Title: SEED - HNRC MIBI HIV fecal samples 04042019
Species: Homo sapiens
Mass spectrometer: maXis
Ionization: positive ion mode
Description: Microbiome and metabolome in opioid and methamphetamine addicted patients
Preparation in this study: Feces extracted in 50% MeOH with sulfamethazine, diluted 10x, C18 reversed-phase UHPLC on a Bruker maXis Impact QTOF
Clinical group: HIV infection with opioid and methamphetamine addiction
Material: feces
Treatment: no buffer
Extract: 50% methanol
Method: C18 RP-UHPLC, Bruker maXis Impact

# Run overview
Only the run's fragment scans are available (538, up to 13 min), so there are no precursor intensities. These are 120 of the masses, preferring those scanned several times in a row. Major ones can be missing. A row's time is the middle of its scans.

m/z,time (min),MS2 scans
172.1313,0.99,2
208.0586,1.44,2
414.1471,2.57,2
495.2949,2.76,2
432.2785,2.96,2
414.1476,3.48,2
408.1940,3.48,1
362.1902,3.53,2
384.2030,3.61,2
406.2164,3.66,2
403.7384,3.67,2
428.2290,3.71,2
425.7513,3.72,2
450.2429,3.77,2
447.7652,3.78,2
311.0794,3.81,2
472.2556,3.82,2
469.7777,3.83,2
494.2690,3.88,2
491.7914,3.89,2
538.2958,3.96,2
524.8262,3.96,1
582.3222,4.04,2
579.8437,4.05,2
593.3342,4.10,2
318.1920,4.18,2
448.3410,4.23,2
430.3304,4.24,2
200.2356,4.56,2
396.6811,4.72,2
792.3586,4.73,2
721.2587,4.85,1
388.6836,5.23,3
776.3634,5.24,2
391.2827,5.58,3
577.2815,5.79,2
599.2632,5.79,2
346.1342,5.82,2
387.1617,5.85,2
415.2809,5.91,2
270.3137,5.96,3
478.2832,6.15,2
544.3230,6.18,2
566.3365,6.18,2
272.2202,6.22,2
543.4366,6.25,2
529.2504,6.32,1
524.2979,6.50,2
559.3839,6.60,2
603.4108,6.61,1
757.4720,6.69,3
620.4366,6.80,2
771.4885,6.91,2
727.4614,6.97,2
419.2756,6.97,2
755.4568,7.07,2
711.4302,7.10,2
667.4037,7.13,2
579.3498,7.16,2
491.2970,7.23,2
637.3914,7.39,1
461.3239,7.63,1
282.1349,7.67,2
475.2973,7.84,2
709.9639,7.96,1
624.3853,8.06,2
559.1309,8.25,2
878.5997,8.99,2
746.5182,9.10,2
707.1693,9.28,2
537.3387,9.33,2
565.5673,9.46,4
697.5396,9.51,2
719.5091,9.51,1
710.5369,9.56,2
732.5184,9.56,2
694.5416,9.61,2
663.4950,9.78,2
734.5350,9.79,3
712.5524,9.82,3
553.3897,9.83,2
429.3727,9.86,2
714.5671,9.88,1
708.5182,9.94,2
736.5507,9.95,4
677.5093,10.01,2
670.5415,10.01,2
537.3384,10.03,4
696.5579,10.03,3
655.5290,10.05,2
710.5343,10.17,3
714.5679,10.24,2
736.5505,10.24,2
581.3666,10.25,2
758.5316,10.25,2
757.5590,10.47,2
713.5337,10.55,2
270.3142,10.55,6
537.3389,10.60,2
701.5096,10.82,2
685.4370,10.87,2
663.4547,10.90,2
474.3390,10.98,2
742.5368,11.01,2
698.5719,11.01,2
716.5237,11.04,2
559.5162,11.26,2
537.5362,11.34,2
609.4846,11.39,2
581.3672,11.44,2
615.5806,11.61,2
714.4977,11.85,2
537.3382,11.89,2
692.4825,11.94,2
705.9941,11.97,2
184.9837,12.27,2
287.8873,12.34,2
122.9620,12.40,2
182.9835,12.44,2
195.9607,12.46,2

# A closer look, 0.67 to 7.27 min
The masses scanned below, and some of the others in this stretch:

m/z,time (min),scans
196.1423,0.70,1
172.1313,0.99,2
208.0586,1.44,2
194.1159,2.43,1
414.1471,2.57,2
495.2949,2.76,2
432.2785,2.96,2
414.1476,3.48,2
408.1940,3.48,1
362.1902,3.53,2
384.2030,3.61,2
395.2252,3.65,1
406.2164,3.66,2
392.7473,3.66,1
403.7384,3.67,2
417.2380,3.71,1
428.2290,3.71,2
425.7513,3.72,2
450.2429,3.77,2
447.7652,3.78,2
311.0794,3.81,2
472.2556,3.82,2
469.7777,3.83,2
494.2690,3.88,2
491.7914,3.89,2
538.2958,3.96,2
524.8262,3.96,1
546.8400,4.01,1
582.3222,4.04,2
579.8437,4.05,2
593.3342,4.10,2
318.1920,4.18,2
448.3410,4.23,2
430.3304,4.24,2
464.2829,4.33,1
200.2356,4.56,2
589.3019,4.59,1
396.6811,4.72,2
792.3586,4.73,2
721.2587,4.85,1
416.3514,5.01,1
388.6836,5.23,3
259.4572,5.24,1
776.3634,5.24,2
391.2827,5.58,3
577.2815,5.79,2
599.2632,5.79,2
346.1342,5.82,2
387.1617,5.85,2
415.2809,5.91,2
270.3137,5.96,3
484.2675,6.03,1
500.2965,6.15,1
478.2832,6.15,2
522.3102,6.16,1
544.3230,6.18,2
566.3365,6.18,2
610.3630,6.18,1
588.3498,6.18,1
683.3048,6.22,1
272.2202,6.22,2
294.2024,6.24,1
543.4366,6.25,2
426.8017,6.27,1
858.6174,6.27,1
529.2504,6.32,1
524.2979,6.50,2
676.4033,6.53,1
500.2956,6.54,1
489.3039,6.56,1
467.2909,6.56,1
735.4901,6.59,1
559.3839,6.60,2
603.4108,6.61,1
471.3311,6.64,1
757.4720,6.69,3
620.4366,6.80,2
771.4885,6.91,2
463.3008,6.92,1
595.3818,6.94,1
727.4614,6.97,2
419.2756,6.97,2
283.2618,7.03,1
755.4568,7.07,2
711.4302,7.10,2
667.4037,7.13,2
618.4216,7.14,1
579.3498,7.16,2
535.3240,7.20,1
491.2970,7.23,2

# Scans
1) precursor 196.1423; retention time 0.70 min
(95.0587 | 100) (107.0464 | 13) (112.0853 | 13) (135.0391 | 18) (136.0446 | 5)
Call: Formula candidates: C10H18N3O+, score 0.22.

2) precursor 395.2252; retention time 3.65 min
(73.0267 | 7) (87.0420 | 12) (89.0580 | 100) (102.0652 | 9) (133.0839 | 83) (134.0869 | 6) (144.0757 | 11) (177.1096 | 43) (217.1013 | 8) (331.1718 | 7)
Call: Likely magnesium adduct ion: MgC18H33N3O5+. Confidence 0.52.

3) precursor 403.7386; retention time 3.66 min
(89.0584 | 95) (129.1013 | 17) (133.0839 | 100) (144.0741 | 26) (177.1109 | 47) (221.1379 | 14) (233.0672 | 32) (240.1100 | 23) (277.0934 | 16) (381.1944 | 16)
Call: Fragments with one fitting formula: 144.0741 C5H10N3O2+, 89.0584 C4H9O2+.

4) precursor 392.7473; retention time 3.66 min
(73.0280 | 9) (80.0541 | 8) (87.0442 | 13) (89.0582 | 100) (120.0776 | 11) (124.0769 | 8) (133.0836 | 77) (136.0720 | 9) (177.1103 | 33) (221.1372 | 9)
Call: Fragments with one fitting formula: 89.0582 C4H9O2+, 87.0442 C4H7O2+, 73.0280 C3H5O2+.

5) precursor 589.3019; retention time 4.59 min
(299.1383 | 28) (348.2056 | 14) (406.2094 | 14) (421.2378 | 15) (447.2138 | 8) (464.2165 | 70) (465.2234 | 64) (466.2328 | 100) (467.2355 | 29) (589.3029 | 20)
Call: C33H41N4O6+; most likely C33H40N4O6 as [M+H]+. No structure assigned. Confidence 0.86. Class: Tetrapyrroles and derivatives.
Structure candidates for C33H40N4O6 [M+H]+, most likely first:
  CC=C1C(=CC2=NC(=Cc3[nH]c(CC4NC(=O)C(CC)=C4C)c(C)c3CCC(=O)O)C(CCC(=O)O)=C2C)NC(=O)C1C (in silico): 0.13
  something else: 0.87
Peak formulas, by exact mass:
  589.3029 C33H41N4O6+ (precursor)
  465.2234 C28H33O6+
  447.2138 C28H31O5+
  348.2056 C22H26N3O+

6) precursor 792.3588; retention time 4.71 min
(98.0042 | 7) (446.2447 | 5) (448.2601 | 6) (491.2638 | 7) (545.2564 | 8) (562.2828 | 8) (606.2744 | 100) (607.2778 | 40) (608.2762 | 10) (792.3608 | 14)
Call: [M+H]+ of C40H53N7O6S2; best candidate, uncertain: CN(Cc1csc(C(C)(C)O)n1)C(=O)NC(CCN1CCOCC1)C(=O)NC(CCC(Cc1ccccc1)NC(=O)OCc1cncs1)Cc1ccccc1. Confidence 0.60. Class: Carboxylic acids and derivatives.
Structure candidates for C40H53N7O6S2 [M+H]+, most likely first:
  CN(Cc1csc(C(C)(C)O)n1)C(=O)NC(CCN1CCOCC1)C(=O)NC(CCC(Cc1ccccc1)NC(=O)OCc1cncs1)Cc1ccccc1: 0.60
  CC(CO)c1nc(CN(C)C(=O)NC(CCN2CCOCC2)C(=O)NC(CCC(Cc2ccccc2)NC(=O)OCc2cncs2)Cc2ccccc2)cs1 (in silico): 0.04
  something else: 0.36
Peak formulas, by exact mass:
  98.0042 C4H4NS+

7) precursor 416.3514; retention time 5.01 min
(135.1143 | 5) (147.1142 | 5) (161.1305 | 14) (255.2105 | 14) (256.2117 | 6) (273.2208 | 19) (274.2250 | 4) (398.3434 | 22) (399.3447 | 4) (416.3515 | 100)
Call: Likely Tomatidine, CC1CCC2(NC1)OC1CC3C4CCC5CC(O)CCC5(C)C4CCC3(C)C1C2C (C27H45NO2, [M+H]+). Confidence 0.90. Class: Steroids and steroid derivatives.
Structure candidates for C27H45NO2 [M+H]+, most likely first:
  Tomatidine, CC1CCC2(NC1)OC1CC3C4CCC5CC(O)CCC5(C)C4CCC3(C)C1C2C: 0.90
  something else: 0.10
Peak formulas, by exact mass:
  416.3515 C27H46NO2+ (precursor)
  273.2208 C19H29O+
  255.2105 C19H27+
  161.1305 C12H17+
  147.1142 C11H15+
  135.1143 C10H15+

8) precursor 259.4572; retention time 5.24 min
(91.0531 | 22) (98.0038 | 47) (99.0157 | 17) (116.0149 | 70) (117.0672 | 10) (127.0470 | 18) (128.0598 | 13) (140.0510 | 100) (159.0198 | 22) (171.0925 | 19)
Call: No annotation.

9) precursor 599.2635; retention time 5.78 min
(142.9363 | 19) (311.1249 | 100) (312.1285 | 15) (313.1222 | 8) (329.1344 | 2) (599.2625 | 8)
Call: Tentative composition C34H37N4O6+. What was isolated is the M+2 isotope of that ion. Confidence 0.67.

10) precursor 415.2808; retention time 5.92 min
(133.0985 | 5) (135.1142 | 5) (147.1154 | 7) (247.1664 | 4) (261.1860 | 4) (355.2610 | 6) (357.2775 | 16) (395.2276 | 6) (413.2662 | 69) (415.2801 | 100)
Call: Ion formula C24H40NaO4+; adduct and structure open.

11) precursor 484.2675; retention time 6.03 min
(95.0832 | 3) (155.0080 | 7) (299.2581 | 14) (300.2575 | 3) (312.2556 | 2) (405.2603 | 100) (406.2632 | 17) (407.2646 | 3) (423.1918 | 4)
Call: A weak lead: LPS 15:0, C21H42NO9P, [M+H]+. This scan alone may not settle the call. Confidence 0.53.
Peak formulas, by exact mass:
  155.0080 C3H8O5P+

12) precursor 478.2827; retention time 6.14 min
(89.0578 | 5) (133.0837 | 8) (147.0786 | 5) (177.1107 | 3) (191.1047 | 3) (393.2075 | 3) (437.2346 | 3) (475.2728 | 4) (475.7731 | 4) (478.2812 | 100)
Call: Fragments with one fitting formula: 89.0578 C4H9O2+.

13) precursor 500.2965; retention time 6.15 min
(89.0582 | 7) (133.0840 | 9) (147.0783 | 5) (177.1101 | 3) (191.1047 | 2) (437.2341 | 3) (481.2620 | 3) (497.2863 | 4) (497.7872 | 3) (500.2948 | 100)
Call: Fragments with one fitting formula: 89.0582 C4H9O2+.

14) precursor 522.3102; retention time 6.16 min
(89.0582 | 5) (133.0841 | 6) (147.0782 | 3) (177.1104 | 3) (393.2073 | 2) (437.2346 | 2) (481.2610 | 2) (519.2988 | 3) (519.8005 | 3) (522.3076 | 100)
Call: Fragments with one fitting formula: 89.0582 C4H9O2+.

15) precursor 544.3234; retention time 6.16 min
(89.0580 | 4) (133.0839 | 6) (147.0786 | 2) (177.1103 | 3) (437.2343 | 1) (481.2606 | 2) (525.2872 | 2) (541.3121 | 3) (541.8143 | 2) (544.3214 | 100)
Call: Fragments with one fitting formula: 89.0580 C4H9O2+.

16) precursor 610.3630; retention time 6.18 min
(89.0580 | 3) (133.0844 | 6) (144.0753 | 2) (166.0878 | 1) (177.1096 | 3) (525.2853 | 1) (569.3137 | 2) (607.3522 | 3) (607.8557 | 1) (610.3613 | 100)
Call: Fragments with one fitting formula: 89.0580 C4H9O2+.

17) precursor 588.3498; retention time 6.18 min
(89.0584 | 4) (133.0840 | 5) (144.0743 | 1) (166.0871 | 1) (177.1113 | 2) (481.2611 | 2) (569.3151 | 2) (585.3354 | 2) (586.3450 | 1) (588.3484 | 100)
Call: Tentative composition C34H46N5O4+. This ion alone may not settle the call. Confidence 0.73.
Peak formulas, by exact mass:
  144.0743 C5H10N3O2+

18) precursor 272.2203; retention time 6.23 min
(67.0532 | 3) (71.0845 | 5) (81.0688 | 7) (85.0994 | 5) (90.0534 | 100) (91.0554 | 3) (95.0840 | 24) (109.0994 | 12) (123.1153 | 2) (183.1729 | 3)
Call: C15H29NO3, [M+H]+, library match (level 2). SMILES C(=O)(CCCCCCCCCCC)NC(C)C(=O)O Alternative with the same formula: N-Dodecanoyl-N-methylglycine.
Peak formulas, by exact mass:
  183.1729 C12H23O+ loss of C3H7NO2
  123.1153 C9H15+
  109.0994 C8H13+
  95.0840 C7H11+
  90.0534 C3H8NO2+
  85.0994 C6H13+
  81.0688 C6H9+

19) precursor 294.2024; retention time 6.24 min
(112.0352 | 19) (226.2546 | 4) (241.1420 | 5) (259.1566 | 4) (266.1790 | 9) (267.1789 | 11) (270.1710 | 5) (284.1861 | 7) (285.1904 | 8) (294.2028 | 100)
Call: Comes out with scan 18, and the two masses fit one molecule, C15H29NO3, as [M+H]+ there and [M+Na]+ here. Without that clue: Likely N-Dodecanoyl-N-methylglycine, CCCCCCCCCCCC(=O)N(C)CC(=O)O or a close isomer (C15H29NO3, [M+Na]+).

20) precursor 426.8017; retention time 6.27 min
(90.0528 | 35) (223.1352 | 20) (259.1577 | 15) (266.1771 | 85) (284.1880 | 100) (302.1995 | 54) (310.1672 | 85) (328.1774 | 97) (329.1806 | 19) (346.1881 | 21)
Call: Fragments with one fitting formula: 90.0528 C3H8NO2+.

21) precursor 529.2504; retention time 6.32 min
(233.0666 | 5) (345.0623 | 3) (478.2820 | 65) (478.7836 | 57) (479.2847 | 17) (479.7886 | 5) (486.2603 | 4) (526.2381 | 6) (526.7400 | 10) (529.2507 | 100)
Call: Tentative composition C24H43NaO9P+. This ion alone may not settle the call. Some main peaks are unassigned, so the spectrum may be mixed.

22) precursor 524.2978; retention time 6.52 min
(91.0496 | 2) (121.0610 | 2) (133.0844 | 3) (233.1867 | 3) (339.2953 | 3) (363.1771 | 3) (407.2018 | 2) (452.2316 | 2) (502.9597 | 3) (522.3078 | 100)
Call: Ion formula C24H47NO9P+; adduct and structure open. This scan alone may not settle the call. Some main peaks are unassigned, so the spectrum may be mixed.

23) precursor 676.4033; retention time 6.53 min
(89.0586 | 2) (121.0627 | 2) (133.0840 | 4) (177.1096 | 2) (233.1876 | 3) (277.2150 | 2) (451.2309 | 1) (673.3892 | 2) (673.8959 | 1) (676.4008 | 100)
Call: Fragments with one fitting formula: 89.0586 C4H9O2+. Formula candidates: C37H58NO10+, score 0.20.

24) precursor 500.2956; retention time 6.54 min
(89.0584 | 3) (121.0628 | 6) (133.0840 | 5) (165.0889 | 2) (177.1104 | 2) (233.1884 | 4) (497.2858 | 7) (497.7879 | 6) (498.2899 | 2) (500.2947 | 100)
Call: Fragments with one fitting formula: 89.0584 C4H9O2+.

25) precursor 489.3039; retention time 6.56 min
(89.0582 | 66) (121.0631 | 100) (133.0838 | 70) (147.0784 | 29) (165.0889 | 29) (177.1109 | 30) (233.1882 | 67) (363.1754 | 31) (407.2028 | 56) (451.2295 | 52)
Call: Fragments with one fitting formula: 89.0582 C4H9O2+.

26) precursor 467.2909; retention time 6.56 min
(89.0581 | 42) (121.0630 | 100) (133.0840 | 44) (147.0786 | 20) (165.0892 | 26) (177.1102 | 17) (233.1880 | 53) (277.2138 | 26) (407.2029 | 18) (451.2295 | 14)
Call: Fragments with one fitting formula: 89.0581 C4H9O2+.

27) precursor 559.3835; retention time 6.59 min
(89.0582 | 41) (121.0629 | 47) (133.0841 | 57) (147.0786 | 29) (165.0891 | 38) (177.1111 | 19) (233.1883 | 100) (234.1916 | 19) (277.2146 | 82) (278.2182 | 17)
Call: Tentative composition C30H55O9+. This ion alone may not settle the call. Confidence 0.56.
Peak formulas, by exact mass:
  277.2146 C18H29O2+
  233.1883 C16H25O+
  177.1111 C8H17O4+
  165.0891 C10H13O2+
  147.0786 C10H11O+
  133.0841 C6H13O3+
  121.0629 C8H9O+
  89.0582 C4H9O2+

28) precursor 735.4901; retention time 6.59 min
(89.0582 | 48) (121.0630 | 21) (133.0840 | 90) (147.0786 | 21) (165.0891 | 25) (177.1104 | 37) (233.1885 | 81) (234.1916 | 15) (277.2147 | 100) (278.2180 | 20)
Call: Tentative composition C38H71O13+. This scan alone may not settle the call. Confidence 0.87.
Peak formulas, by exact mass:
  277.2147 C18H29O2+
  233.1885 C16H25O+
  177.1104 C8H17O4+
  165.0891 C10H13O2+
  147.0786 C10H11O+
  133.0840 C6H13O3+
  121.0630 C8H9O+
  89.0582 C4H9O2+

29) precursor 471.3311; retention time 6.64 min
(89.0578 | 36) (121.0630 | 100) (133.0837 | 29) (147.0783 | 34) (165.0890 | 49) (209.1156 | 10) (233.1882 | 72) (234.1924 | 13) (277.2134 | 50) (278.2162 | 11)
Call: [M+H]+ of C26H46O7; best candidate, uncertain: CC(C)(C)CC(C)(C)c1ccc(OCCOCCOCCOCCOCCOCCO)cc1. Confidence 0.63. Class: Benzene and substituted derivatives.
Structure candidates for C26H46O7 [M+H]+, most likely first:
  CC(C)(C)CC(C)(C)c1ccc(OCCOCCOCCOCCOCCOCCO)cc1: 0.63
  something else: 0.37
Peak formulas, by exact mass:
  277.2134 C18H29O2+
  233.1882 C16H25O+
  209.1156 C12H17O3+
  165.0890 C10H13O2+
  147.0783 C10H11O+
  121.0630 C8H9O+

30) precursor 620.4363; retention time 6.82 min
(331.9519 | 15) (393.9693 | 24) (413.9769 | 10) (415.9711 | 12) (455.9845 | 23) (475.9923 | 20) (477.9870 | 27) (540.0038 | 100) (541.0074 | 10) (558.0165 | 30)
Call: Tentative composition C32H62NO10+. This scan alone may not settle the call. Some main peaks are unassigned, so the spectrum may be mixed.

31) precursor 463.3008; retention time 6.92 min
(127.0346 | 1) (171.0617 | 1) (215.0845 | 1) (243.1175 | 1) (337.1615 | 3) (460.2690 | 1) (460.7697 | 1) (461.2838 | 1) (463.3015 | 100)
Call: Tentative composition C25H44NaO6+. This scan alone may not settle the call. Confidence 0.70.
Peak formulas, by exact mass:
  463.3015 C25H44NaO6+ (precursor)
  337.1615 C16H26NaO6+
  243.1175 C10H20NaO5+
  171.0617 C6H12NaO4+
  127.0346 C4H8NaO3+

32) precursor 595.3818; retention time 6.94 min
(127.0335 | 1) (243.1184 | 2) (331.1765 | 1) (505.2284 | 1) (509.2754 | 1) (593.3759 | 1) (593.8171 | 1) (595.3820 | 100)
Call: Ion formula C31H56NaO9+; adduct and structure open. This ion alone may not settle the call.

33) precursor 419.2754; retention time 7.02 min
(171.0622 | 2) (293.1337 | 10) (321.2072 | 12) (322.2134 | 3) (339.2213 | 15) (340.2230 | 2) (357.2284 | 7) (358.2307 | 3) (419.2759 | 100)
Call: Tentative composition C23H40NaO5+. This scan alone may not settle the call.

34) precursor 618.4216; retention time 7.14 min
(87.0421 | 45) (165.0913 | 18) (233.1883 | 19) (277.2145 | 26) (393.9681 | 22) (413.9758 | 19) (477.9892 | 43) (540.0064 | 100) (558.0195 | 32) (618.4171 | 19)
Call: Ion formula C32H60NO10+; adduct and structure open. Some main peaks are unassigned, so the spectrum may be mixed.

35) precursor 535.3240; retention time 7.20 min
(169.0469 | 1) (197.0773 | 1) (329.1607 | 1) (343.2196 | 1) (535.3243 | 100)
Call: Tentative composition C28H48NaO8+. This scan alone may not settle the call. Confidence 0.81.
Peak formulas, by exact mass:
  535.3243 C28H48NaO8+ (precursor)
  343.2196 C20H32NaO3+

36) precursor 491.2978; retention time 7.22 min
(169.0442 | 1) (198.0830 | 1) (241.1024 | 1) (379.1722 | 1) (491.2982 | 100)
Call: C26H44NaO7+; most likely C26H44O7 as [M+Na]+. No structure assigned. Confidence 0.83.
Peak formulas, by exact mass:
  491.2982 C26H44NaO7+ (precursor)
  379.1722 C18H28NaO7+
  169.0442 C6H10NaO4+

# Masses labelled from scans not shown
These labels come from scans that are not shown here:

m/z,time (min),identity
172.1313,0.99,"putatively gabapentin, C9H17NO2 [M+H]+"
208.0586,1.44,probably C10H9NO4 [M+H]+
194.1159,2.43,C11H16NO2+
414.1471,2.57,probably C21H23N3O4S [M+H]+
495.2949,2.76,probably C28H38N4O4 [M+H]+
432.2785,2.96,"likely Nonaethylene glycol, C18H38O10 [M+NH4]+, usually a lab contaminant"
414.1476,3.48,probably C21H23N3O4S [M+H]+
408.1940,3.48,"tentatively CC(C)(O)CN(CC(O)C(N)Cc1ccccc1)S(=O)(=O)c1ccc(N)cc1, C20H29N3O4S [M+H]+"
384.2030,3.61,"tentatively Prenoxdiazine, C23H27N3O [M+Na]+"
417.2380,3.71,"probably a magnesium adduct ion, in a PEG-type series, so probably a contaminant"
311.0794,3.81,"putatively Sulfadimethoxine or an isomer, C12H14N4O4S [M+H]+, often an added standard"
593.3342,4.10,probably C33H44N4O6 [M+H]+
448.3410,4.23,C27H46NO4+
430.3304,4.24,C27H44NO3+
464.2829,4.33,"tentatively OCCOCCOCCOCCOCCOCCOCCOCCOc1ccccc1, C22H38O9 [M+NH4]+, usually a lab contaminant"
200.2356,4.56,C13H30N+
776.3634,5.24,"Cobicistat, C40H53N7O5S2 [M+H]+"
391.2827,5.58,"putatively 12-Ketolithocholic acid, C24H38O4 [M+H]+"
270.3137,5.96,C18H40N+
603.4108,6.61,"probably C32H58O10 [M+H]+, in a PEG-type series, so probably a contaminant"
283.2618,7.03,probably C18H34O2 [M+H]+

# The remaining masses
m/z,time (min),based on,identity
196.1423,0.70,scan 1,not assigned
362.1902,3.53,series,"probably a PEG-type polymer or detergent, in a series with steps of C2H4O"
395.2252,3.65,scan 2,"probably a magnesium adduct ion, in a PEG-type series, so probably a contaminant"
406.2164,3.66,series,"probably a PEG-type polymer or detergent, in a series with steps of C2H4O"
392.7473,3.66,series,"probably a PEG-type polymer or detergent, in a series with steps of C2H4O"
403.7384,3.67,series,"probably a PEG-type polymer or detergent, in a series with steps of C2H4O"
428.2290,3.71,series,"probably a PEG-type polymer or detergent, in a series with steps of C2H4O"
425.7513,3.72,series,"probably a PEG-type polymer or detergent, in a series with steps of C2H4O"
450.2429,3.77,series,"probably a PEG-type polymer or detergent, in a series with steps of C2H4O"
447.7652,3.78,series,"probably a PEG-type polymer or detergent, in a series with steps of C2H4O"
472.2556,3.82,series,"probably a PEG-type polymer or detergent, in a series with steps of C2H4O"
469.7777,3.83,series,"probably a PEG-type polymer or detergent, in a series with steps of C2H4O"
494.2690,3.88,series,"probably a PEG-type polymer or detergent, in a series with steps of C2H4O"
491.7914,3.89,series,"probably a PEG-type polymer or detergent, in a series with steps of C2H4O"
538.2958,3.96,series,"probably a PEG-type polymer or detergent, in a series with steps of C2H4O"
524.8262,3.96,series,"probably a PEG-type polymer or detergent, in a series with steps of C2H4O"
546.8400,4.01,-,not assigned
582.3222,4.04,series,"probably a PEG-type polymer or detergent, in a series with steps of C2H4O"
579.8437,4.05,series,"probably a PEG-type polymer or detergent, in a series with steps of C2H4O"
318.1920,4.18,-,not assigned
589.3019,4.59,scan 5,probably C33H40N4O6 [M+H]+
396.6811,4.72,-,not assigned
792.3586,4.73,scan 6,"tentatively CN(Cc1csc(C(C)(C)O)n1)C(=O)NC(CCN1CCOCC1)C(=O)NC(CCC(Cc1ccccc1)NC(=O)OCc1cncs1)Cc1ccccc1, C40H53N7O6S2 [M+H]+"
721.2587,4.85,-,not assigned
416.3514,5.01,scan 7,"likely Tomatidine, C27H45NO2 [M+H]+"
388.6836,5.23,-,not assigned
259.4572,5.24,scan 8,not assigned
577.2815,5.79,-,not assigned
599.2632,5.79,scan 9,perhaps an isotope peak of C34H37N4O6+
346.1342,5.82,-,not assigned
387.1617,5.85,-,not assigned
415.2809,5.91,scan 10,probably C24H40NaO4+
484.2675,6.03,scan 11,"tentatively LPS 15:0, C21H42NO9P [M+H]+"
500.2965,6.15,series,"probably a PEG-type polymer or detergent, in a series with steps of C2H4O"
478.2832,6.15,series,"probably a PEG-type polymer or detergent, in a series with steps of C2H4O"
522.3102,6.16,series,"probably a PEG-type polymer or detergent, in a series with steps of C2H4O"
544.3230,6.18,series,"probably a PEG-type polymer or detergent, in a series with steps of C2H4O"
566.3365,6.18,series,"probably a PEG-type polymer or detergent, in a series with steps of C2H4O"
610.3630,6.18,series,"probably a PEG-type polymer or detergent, in a series with steps of C2H4O"
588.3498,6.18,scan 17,tentatively C34H46N5O4+
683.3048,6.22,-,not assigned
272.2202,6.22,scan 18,"putatively CCCCCCCCCCCC(=O)NC(C)C(=O)O or an isomer, C15H29NO3 [M+H]+"
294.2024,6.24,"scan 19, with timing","likely N-Dodecanoyl-N-methylglycine or an isomer, C15H29NO3 [M+Na]+, usually a lab contaminant, though it may just be [M+Na]+ of the molecule that gives 272.2202 (putatively CCCCCCCCCCCC(=O)NC(C)C(=O)O or an isomer)"
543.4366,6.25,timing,probably [2M+H]+ of the molecule that gives 272.2202 (putatively CCCCCCCCCCCC(=O)NC(C)C(=O)O or an isomer)
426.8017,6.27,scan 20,not assigned
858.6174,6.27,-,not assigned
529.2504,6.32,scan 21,tentatively C24H43NaO9P+ (the spectrum may be mixed)
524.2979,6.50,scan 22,probably C24H47NO9P+ (the spectrum may be mixed)
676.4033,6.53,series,"probably a PEG-type polymer or detergent, in a series with steps of C2H4O"
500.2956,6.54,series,"probably a PEG-type polymer or detergent, in a series with steps of C2H4O"
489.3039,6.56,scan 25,not assigned
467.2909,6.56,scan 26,not assigned
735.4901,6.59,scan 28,"tentatively C38H71O13+, in a PEG-type series, so probably a contaminant"
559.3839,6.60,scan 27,"tentatively C30H55O9+, in a PEG-type series, so probably a contaminant"
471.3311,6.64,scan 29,"tentatively CC(C)(C)CC(C)(C)c1ccc(OCCOCCOCCOCCOCCOCCO)cc1, C26H46O7 [M+H]+, usually a lab contaminant"
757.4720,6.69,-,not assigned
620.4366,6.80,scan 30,tentatively C32H62NO10+ (the spectrum may be mixed)
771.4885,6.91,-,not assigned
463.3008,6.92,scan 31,tentatively C25H44NaO6+
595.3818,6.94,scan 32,probably C31H56NaO9+
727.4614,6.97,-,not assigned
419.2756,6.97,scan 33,tentatively C23H40NaO5+
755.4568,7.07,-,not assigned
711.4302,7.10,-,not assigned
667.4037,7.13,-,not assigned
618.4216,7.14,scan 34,probably C32H60NO10+ (the spectrum may be mixed)
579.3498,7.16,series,"probably a PEG-type polymer or detergent, in a series with steps of C2H4O"
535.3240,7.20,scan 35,"tentatively C28H48NaO8+, in a PEG-type series, so probably a contaminant"
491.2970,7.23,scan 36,"probably C26H44O7 [M+Na]+, in a PEG-type series, so probably a contaminant"

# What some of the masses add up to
- At 6.22 min, 2 masses probably come from one molecule, putatively CCCCCCCCCCCC(=O)NC(C)C(=O)O or an isomer (C15H29NO3): 272.2202 [M+H]+ and 543.4366 [2M+H]+.